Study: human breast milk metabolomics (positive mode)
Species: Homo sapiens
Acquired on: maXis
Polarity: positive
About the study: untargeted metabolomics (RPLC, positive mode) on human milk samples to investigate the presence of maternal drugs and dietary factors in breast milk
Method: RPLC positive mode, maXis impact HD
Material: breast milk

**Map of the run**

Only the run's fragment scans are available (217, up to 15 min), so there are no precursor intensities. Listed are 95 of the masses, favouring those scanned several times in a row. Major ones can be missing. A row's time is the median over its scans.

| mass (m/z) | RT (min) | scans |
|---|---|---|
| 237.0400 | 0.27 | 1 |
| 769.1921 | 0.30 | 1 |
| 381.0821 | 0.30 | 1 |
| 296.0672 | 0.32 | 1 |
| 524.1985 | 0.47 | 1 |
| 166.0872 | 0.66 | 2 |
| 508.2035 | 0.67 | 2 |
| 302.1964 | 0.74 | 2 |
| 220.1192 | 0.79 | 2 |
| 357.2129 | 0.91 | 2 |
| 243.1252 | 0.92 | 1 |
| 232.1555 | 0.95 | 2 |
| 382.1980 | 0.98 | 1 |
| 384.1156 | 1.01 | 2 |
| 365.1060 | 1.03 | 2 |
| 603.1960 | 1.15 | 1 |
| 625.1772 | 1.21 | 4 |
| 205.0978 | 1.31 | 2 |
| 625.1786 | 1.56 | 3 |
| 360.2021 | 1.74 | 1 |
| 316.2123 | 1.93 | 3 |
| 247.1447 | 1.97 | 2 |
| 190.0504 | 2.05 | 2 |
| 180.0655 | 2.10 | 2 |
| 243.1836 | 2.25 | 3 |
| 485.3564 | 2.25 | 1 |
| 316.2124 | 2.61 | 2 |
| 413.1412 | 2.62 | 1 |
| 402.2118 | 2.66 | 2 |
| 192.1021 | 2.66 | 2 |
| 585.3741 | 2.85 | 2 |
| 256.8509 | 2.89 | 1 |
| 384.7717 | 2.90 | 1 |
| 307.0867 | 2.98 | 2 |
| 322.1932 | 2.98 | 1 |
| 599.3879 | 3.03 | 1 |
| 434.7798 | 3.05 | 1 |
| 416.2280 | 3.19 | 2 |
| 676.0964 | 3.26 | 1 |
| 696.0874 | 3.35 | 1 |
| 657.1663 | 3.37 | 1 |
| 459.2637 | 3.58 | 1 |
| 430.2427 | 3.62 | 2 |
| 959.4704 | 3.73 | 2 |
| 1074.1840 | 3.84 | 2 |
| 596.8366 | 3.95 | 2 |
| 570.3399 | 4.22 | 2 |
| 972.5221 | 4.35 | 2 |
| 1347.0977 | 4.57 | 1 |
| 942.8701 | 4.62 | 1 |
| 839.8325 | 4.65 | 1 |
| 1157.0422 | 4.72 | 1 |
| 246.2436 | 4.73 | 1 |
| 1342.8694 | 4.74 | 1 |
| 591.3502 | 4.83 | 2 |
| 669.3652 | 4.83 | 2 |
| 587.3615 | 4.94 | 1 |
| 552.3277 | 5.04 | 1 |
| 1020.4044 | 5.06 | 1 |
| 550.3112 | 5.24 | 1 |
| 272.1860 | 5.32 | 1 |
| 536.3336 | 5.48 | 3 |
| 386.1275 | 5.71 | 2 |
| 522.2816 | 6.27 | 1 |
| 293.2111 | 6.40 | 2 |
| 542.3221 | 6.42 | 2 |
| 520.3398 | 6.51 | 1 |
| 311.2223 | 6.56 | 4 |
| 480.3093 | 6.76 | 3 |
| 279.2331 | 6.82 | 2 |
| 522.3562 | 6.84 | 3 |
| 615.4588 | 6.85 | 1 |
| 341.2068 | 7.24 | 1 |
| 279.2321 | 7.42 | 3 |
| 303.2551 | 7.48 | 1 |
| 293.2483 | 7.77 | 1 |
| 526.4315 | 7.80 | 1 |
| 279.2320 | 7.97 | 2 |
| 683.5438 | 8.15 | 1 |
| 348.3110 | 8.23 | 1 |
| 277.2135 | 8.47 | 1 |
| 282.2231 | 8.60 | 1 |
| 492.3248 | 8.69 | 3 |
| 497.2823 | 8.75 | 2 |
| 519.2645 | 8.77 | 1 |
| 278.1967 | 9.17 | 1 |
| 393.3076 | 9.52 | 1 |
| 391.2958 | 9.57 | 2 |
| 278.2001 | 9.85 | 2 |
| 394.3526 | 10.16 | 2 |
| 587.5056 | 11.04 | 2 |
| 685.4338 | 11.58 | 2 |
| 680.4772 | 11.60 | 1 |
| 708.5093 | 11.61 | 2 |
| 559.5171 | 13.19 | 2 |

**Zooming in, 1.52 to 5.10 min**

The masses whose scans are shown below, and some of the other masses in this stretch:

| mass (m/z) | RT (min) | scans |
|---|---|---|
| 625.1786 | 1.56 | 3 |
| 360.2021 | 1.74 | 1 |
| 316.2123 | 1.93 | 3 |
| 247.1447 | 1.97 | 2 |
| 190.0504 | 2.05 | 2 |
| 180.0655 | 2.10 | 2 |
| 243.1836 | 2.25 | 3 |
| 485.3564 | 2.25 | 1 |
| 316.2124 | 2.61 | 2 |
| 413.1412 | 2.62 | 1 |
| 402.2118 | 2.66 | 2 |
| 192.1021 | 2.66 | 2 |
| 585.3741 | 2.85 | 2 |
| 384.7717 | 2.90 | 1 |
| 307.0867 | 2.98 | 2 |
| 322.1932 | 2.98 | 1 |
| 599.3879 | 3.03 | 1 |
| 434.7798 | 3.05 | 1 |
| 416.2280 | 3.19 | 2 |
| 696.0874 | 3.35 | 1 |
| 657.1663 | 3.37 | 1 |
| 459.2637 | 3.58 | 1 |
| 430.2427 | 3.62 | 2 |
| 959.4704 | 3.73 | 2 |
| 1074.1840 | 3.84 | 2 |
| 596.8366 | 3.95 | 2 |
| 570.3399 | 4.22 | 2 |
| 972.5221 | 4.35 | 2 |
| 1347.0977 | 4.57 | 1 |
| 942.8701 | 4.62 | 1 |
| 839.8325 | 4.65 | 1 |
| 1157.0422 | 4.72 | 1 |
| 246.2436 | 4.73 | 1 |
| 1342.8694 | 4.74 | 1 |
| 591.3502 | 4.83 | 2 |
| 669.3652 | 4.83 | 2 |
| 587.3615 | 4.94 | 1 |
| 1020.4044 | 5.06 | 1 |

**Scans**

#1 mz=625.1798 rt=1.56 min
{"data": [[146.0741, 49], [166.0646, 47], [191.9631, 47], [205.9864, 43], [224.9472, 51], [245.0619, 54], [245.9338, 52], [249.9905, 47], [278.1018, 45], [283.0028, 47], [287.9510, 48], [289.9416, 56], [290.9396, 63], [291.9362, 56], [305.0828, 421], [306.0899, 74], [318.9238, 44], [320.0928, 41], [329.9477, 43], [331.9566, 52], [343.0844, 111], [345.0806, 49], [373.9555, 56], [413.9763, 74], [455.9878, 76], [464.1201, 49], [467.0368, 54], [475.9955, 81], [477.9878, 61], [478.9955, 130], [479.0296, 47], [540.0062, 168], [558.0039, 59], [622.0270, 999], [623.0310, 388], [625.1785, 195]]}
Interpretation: The ion is C28H33O16+. This scan alone may not settle the call. Much of the strong signal is not assigned to this ion.

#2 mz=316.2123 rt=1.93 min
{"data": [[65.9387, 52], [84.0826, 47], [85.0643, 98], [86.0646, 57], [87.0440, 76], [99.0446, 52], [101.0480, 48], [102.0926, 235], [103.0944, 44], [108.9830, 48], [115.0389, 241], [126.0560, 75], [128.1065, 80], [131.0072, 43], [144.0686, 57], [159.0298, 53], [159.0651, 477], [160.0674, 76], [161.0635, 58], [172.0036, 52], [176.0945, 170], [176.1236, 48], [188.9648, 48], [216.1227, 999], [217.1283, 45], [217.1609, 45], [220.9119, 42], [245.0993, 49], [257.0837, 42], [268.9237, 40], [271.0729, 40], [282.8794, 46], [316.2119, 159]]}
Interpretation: Likely formula C16H29NO5 ([M+H]+, ion C16H30NO5+).
Candidates for C16H29NO5 [M+H]+, with the chance of each:
COC(=O)CCC(=O)OCCN1C(C)(C)CC(O)CC1(C)C: 39%
C=C(CC(=O)OC)OOCCN1C(C)(C)CC(O)CC1(C)C: 13%
other: 48%
Assigned peaks:
84.0826 = C5H10N+
85.0643 = C5H9O+
87.0440 = C4H7O2+
99.0446 = C5H7O2+
102.0926 = C5H12NO+
115.0389 = C5H7O3+
126.0560 = C6H8NO2+ (loss of C10H22O3)
128.1065 = C7H14NO+ (loss of C9H16O4)
159.0298 = C6H7O5+ (loss of C10H23N)
159.0651 = C7H11O4+ (loss of C9H19NO)
216.1227 = C10H18NO4+ (loss of C6H12O)
217.1609 = C15H21O+
316.2119 = precursor

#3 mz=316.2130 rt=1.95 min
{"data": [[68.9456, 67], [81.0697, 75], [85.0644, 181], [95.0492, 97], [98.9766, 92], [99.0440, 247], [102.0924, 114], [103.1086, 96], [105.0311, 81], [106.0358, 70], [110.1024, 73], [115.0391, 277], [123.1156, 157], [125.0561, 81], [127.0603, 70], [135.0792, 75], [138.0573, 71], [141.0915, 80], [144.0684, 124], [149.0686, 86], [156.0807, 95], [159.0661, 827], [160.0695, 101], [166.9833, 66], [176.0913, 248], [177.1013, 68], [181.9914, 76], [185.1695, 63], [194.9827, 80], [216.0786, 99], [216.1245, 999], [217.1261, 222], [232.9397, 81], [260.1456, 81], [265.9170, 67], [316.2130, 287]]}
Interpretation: [M+H]+ of C16H29NO5; best candidate, uncertain: COC(=O)CCC(=O)OCCN1C(C)(C)CC(O)CC1(C)C.
Candidates for C16H29NO5 [M+H]+, with the chance of each:
COC(=O)CCC(=O)OCCN1C(C)(C)CC(O)CC1(C)C: 67%
other: 33%
Assigned peaks:
81.0697 = C6H9+
85.0644 = C5H9O+
95.0492 = C6H7O+
99.0440 = C5H7O2+
102.0924 = C5H12NO+
115.0391 = C5H7O3+
123.1156 = C9H15+ (loss of C7H15NO5)
135.0792 = C9H11O+
141.0915 = C8H13O2+ (loss of C8H17NO3)
156.0807 = C11H10N+
159.0661 = C7H11O4+ (loss of C9H19NO)
176.0913 = C7H14NO4+ (loss of C9H16O)
216.1245 = C10H18NO4+ (loss of C6H12O)
316.2130 = precursor

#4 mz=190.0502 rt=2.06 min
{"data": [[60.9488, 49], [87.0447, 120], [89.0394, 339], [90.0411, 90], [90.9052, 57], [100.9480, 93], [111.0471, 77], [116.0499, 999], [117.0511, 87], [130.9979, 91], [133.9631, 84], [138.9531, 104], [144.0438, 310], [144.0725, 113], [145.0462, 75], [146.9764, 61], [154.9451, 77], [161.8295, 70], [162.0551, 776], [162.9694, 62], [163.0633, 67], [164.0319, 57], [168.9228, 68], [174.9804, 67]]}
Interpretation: [M+H]+ of C10H7NO3, probably Kynurenic acid, O=C(O)c1cc(=O)c2ccccc2[nH]1. Class: Quinolines and derivatives. This scan alone may not settle the call.
Candidates for C10H7NO3 [M+H]+, with the chance of each:
Kynurenic acid, O=C(O)c1cc(=O)c2ccccc2[nH]1: 74%
8-hydroxy-2-quinolinecarboxylic acid, O=C(O)c1ccc2cccc(O)c2n1: 5%
other: 21%
Assigned peaks:
89.0394 = C7H5+ (loss of C3H3NO3)
116.0499 = C8H6N+ (loss of C2H2O3)
144.0438 = C9H6NO+ (loss of CH2O2)
162.0551 = C9H8NO2+ (loss of CO)

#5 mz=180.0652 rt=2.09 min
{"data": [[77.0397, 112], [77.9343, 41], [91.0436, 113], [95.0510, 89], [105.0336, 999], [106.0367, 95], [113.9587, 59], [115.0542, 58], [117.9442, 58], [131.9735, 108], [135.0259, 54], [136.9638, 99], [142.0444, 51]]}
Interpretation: The ion is C9H10NO3+. Class: Benzene and substituted derivatives. This scan alone may not settle the call.
Assigned peaks:
77.0397 = C6H5+ (loss of C3H5NO3)
95.0510 = C6H7O+ (loss of C3H3NO2)
105.0336 = C7H5O+ (loss of C2H5NO2)

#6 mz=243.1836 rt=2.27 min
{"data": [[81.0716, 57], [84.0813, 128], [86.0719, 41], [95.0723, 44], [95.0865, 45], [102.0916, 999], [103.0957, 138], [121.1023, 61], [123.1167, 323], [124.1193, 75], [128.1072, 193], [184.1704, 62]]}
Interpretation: Low-mass fragments fit 121.1023 C9H13+, 84.0813 C5H10N+, 81.0716 C6H9+.

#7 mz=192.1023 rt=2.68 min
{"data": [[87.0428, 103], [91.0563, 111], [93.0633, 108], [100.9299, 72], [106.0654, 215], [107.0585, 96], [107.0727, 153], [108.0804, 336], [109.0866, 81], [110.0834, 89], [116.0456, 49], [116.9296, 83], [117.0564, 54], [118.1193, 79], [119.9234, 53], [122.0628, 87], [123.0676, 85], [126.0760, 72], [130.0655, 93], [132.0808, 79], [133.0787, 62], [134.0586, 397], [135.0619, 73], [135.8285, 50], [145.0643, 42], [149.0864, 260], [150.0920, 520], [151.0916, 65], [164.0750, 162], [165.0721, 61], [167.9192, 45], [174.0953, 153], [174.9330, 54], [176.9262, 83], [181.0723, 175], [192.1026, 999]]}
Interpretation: The ion is C11H14NO2+.

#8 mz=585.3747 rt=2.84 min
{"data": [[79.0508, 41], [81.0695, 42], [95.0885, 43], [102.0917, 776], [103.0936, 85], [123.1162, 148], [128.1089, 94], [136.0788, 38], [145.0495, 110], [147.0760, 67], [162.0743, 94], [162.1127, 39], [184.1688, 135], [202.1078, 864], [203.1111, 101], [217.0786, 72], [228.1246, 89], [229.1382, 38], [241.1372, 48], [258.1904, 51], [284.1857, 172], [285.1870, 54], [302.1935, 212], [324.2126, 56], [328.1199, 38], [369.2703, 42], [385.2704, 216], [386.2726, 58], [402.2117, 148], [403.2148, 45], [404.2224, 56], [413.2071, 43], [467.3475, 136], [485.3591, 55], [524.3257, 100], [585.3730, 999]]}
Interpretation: Best ion formula, uncertain: C30H53N2O9+.
Assigned peaks:
81.0695 = C6H9+
102.0917 = C5H12NO+
123.1162 = C9H15+
128.1089 = C7H14NO+
145.0495 = C6H9O4+
147.0760 = C5H11N2O3+
162.1127 = C7H16NO3+
184.1688 = C11H22NO+
202.1078 = C9H16NO4+
217.0786 = C15H9N2+
228.1246 = C11H18NO4+
284.1857 = C15H26NO4+
302.1935 = C22H24N+
385.2704 = C20H37N2O5+
402.2117 = C19H32NO8+ (loss of C11H21NO)
467.3475 = C26H47N2O5+ (loss of C4H6O4)
485.3591 = C26H49N2O6+ (loss of C4H4O3)
524.3257 = C28H46NO8+ (loss of C2H7NO)
585.3730 = precursor

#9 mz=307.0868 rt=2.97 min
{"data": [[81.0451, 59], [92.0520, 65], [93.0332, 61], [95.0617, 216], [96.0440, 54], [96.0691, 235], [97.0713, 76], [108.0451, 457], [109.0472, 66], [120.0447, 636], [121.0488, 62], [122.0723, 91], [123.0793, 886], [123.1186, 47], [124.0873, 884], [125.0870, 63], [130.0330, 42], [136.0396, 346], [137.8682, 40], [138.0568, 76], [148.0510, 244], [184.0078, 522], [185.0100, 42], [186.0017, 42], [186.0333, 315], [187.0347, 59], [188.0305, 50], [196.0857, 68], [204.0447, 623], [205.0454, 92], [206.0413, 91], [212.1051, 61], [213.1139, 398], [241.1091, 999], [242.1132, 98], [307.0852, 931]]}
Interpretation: [M+H]+ of C13H14N4O3S, probably Cc1cc(C)nc(NS(=O)(=O)c2ccc(NC=O)cc2)n1. Class: Benzene and substituted derivatives.
Candidates for C13H14N4O3S [M+H]+, with the chance of each:
Cc1cc(C)nc(NS(=O)(=O)c2ccc(NC=O)cc2)n1: 71%
other: 29%
Assigned peaks:
81.0451 = C4H5N2+
92.0520 = C3H10NS+
93.0332 = C6H5O+
95.0617 = C5H7N2+
96.0440 = C5H6NO+
108.0451 = C6H6NO+ (loss of C7H9N3O2S)
120.0447 = C7H6NO+ (piece *c1ccc(NC=O)cc1)
122.0723 = C6H8N3+ (piece *Nc1nc(C)cc(C)n1)
124.0873 = C6H10N3+ (piece *Nc1nc(C)cc(C)n1)
130.0330 = C5H8NOS+ (loss of C8H7N3O2)
136.0396 = C7H6NO2+ (loss of C6H9N3OS)
148.0510 = C7H6N3O+ (loss of C6H9NO2S)
184.0078 = C7H6NO3S+ (piece *S(=O)(=O)c1ccc(NC=O)cc1)
186.0333 = C6H8N3O2S+ (piece *S(=O)(=O)Nc1nc(C)cc(C)n1)
196.0857 = C12H10N3+ (loss of CH5NO3S)
204.0447 = C6H10N3O3S+ (loss of C7H5N)
213.1139 = C12H13N4+ (loss of CH2O3S)
241.1091 = C13H13N4O+ (loss of H2O2S)
307.0852 = precursor

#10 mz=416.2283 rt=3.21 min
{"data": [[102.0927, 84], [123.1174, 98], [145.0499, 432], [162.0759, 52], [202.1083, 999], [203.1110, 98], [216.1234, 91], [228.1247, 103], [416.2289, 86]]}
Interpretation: Likely formula C20H33NO8 ([M+H]+, ion C20H34NO8+).
Candidates for C20H33NO8 [M+H]+, with the chance of each:
COC(=O)CCC(=O)OC1CC(C)(C)N(CCOC(=O)CCC(=O)O)C(C)(C)C1 (in silico): 18%
other: 82%
Assigned peaks:
102.0927 = C5H12NO+
123.1174 = C9H15+
145.0499 = C6H9O4+
162.0759 = C6H12NO4+
202.1083 = C9H16NO4+
216.1234 = C10H18NO4+
228.1247 = C11H18NO4+ (loss of C9H16O4)
416.2289 = precursor

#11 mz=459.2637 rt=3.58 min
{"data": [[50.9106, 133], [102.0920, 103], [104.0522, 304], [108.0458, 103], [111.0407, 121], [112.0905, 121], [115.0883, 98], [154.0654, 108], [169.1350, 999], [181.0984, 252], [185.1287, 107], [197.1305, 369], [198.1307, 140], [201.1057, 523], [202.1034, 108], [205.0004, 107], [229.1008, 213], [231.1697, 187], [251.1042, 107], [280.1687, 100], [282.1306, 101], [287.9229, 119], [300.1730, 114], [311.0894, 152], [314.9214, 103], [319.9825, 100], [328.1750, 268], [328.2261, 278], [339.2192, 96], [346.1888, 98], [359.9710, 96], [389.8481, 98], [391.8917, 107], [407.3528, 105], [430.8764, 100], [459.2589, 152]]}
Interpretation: Likely formula C21H38N4O5S ([M+H]+, ion C21H39N4O5S+). Class: Carboxylic acids and derivatives. This scan alone may not settle the call.
Candidates for C21H38N4O5S [M+H]+, with the chance of each:
CSCCC(N)C(=O)N1CCCC1C(=O)NC(C(=O)NC(CC(C)C)C(=O)O)C(C)C (in silico): 11%
CCC(C)C(NC(=O)C(NC(=O)C1CCCN1C(=O)C(N)CCSC)C(C)C)C(=O)O (in silico): 7%
other: 82%
Assigned peaks:
102.0920 = C5H12NO+
104.0522 = C4H10NS+
108.0458 = C6H6NO+
115.0883 = C5H11N2O+
169.1350 = C9H17N2O+
181.0984 = C9H13N2O2+
185.1287 = C9H17N2O2+
197.1305 = C10H17N2O2+
198.1307 = C11H20NS+
201.1057 = C9H17N2OS+
231.1697 = C11H23N2O3+
300.1730 = C14H26N3O2S+ (loss of C7H13NO3)
328.1750 = C20H26NOS+

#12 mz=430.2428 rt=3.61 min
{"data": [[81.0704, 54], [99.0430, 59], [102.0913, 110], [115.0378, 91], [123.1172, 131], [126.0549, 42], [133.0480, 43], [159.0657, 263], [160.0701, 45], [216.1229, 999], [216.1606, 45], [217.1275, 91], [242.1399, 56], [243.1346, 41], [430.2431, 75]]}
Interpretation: [M+H]+ of C21H35NO8, probably COC(=O)CCC(=O)OCCN1C(C)(C)CC(OC(=O)CCC(=O)OC)CC1(C)C.
Candidates for C21H35NO8 [M+H]+, with the chance of each:
COC(=O)CCC(=O)OCCN1C(C)(C)CC(OC(=O)CCC(=O)OC)CC1(C)C: 76%
other: 24%
Assigned peaks:
81.0704 = C6H9+
99.0430 = C5H7O2+
102.0913 = C5H12NO+
115.0378 = C5H7O3+ (piece *C(=O)CCC(=O)OC)
123.1172 = C9H15+
126.0549 = C6H8NO2+
159.0657 = C7H11O4+ (piece *CCOC(=O)CCC(=O)OC)
216.1229 = C10H18NO4+
216.1606 = C11H22NO3+
242.1399 = C12H20NO4+ (loss of C9H16O4)
430.2431 = precursor

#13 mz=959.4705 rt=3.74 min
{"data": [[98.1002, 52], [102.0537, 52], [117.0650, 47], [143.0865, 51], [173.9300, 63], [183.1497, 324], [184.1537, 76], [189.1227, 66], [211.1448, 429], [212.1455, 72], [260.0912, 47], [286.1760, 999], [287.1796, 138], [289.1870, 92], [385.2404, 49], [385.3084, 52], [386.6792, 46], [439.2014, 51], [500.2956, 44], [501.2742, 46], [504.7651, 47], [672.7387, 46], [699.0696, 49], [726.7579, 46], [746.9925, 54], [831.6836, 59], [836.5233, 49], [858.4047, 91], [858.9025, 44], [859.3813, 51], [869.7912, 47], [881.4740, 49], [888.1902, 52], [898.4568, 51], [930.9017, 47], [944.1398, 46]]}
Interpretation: Low-mass fragments fit 143.0865 C11H11+, 102.0537 C4H8NO2+.

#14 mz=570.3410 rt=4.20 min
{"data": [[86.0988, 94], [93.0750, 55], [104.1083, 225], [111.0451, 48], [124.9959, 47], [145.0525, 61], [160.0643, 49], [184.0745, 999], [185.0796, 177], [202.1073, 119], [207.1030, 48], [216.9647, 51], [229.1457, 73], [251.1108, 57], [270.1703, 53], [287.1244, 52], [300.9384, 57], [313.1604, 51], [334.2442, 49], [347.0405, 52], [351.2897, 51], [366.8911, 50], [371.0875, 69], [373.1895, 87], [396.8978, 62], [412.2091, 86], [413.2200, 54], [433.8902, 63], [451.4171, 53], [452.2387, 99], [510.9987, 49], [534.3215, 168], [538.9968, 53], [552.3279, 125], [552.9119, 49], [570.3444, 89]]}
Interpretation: Mass differences fit H2O to 552.3279, 2 H2O to 534.3215. Low-mass fragments fit 104.1083 C5H14NO+. Possible markers: 104.1083 (choline). Formula candidates: C26H53NO10P+ 0.46; C33H48NO7+ 0.38; C31H49NNaO7+ 0.11.

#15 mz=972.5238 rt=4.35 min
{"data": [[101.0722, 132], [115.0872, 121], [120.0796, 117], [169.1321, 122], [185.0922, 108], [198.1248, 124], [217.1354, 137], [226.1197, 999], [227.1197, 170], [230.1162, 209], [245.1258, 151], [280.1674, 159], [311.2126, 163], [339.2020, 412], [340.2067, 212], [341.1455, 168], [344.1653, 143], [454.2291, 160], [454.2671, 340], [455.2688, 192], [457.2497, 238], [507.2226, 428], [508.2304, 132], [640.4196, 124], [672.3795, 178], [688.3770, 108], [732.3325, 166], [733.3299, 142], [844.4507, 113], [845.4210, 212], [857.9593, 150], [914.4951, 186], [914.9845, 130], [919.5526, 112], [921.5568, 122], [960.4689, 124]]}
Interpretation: Low-mass fragments fit 115.0872 C5H11N2O+, 101.0722 C4H9N2O+.

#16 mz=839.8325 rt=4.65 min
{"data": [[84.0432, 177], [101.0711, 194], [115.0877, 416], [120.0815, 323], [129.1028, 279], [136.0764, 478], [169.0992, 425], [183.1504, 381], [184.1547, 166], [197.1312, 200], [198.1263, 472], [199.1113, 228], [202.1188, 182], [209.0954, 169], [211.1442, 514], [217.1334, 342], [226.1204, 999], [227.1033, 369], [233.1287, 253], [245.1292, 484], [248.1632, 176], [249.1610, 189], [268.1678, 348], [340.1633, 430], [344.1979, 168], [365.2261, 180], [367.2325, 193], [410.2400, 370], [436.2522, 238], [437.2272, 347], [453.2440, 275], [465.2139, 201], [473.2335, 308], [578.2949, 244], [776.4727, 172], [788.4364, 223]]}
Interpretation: Low-mass fragments fit 120.0815 C8H10N+, 115.0877 C5H11N2O+, 101.0711 C4H9N2O+. Possible markers: 120.0815 (phenylalanine immonium).

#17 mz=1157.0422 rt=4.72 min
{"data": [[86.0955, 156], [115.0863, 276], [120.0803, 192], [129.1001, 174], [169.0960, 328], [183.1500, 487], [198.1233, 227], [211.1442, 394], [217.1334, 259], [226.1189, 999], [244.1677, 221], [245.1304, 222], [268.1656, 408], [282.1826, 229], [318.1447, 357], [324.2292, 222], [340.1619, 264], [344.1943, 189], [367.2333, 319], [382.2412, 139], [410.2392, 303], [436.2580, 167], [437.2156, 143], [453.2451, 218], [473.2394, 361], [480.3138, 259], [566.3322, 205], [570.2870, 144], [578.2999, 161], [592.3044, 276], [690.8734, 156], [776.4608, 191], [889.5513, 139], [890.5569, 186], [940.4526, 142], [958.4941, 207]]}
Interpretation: Low-mass fragments fit 115.0863 C5H11N2O+, 86.0955 C5H12N+. Possible markers: 86.0955 (leucine or isoleucine immonium).

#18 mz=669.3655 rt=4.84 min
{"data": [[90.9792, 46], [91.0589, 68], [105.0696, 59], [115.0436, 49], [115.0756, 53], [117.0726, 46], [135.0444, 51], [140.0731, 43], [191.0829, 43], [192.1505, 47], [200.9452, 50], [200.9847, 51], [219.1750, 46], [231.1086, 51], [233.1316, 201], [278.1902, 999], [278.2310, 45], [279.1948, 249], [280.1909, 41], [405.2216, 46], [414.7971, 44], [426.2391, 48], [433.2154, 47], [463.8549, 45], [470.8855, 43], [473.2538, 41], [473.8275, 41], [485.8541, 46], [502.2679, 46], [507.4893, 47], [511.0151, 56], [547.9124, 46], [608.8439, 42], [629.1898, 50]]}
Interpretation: Best ion formula, uncertain: C42H50N2NaO4+. This scan alone may not settle the call.
Candidates for C21H25NO2 [2M+Na]+, with the chance of each:
CN(C)CCCC1(OC=O)c2ccccc2CCc2ccccc21 (in silico): 12%
other: 88%
Assigned peaks:
90.9792 = C3NaO2+
105.0696 = C8H9+
115.0756 = C6H11O2+
135.0444 = C8H7O2+
219.1750 = C15H23O+
231.1086 = C11H16N2NaO2+
278.2310 = C14H32NO4+
426.2391 = C27H33NNaO2+

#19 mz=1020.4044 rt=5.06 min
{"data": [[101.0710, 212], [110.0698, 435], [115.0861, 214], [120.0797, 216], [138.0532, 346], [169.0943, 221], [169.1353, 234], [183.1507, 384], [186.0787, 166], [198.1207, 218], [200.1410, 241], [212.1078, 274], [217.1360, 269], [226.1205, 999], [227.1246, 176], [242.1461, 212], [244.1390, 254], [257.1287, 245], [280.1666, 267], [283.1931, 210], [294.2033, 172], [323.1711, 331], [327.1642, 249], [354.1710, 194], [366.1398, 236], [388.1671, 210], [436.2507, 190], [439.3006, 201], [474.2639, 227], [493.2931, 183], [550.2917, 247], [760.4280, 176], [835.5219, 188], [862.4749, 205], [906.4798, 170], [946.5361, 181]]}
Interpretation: Low-mass fragments fit 169.1353 C9H17N2O+, 115.0861 C5H11N2O+, 101.0710 C4H9N2O+.

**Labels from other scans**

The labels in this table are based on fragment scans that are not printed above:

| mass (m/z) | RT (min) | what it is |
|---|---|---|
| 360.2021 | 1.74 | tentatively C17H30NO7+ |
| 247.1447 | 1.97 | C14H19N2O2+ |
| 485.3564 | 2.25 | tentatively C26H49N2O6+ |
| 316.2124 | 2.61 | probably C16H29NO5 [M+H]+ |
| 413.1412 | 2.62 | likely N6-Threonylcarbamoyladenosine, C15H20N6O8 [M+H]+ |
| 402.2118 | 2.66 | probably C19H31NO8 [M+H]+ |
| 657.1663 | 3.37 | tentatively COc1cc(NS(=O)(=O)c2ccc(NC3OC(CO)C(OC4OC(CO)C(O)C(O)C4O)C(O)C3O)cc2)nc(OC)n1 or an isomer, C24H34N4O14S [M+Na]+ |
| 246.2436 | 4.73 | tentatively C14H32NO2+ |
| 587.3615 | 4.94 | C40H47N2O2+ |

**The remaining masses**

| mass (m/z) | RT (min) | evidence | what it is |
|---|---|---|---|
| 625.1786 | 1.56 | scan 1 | probably C28H33O16+ (the spectrum may be mixed) |
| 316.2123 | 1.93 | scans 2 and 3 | tentatively COC(=O)CCC(=O)OCCN1C(C)(C)CC(O)CC1(C)C, C16H29NO5 [M+H]+, usually a lab contaminant |
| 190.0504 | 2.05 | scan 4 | likely Kynurenic acid, C10H7NO3 [M+H]+ |
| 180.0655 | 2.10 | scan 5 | probably C9H10NO3+ |
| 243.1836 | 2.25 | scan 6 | unassigned |
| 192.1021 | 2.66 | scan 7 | probably C11H14NO2+ |
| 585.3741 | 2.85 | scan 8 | tentatively C30H53N2O9+ |
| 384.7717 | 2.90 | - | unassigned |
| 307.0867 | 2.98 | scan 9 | likely Cc1cc(C)nc(NS(=O)(=O)c2ccc(NC=O)cc2)n1, C13H14N4O3S [M+H]+ |
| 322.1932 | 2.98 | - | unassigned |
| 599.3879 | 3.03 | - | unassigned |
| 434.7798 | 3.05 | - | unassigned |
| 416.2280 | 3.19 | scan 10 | probably C20H33NO8 [M+H]+ |
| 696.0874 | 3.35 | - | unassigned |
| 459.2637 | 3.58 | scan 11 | probably C21H38N4O5S [M+H]+ |
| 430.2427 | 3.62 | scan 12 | likely COC(=O)CCC(=O)OCCN1C(C)(C)CC(OC(=O)CCC(=O)OC)CC1(C)C, C21H35NO8 [M+H]+, usually a lab contaminant |
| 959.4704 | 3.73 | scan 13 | unassigned |
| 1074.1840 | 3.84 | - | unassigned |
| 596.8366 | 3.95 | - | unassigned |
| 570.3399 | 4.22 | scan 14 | unassigned |
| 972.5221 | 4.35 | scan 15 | unassigned |
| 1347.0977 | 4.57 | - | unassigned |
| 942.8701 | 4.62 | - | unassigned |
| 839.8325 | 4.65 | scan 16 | unassigned |
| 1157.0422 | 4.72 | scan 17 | unassigned |
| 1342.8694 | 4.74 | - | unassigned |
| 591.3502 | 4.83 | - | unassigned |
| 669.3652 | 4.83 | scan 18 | tentatively C42H50N2NaO4+ |
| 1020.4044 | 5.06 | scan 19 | unassigned |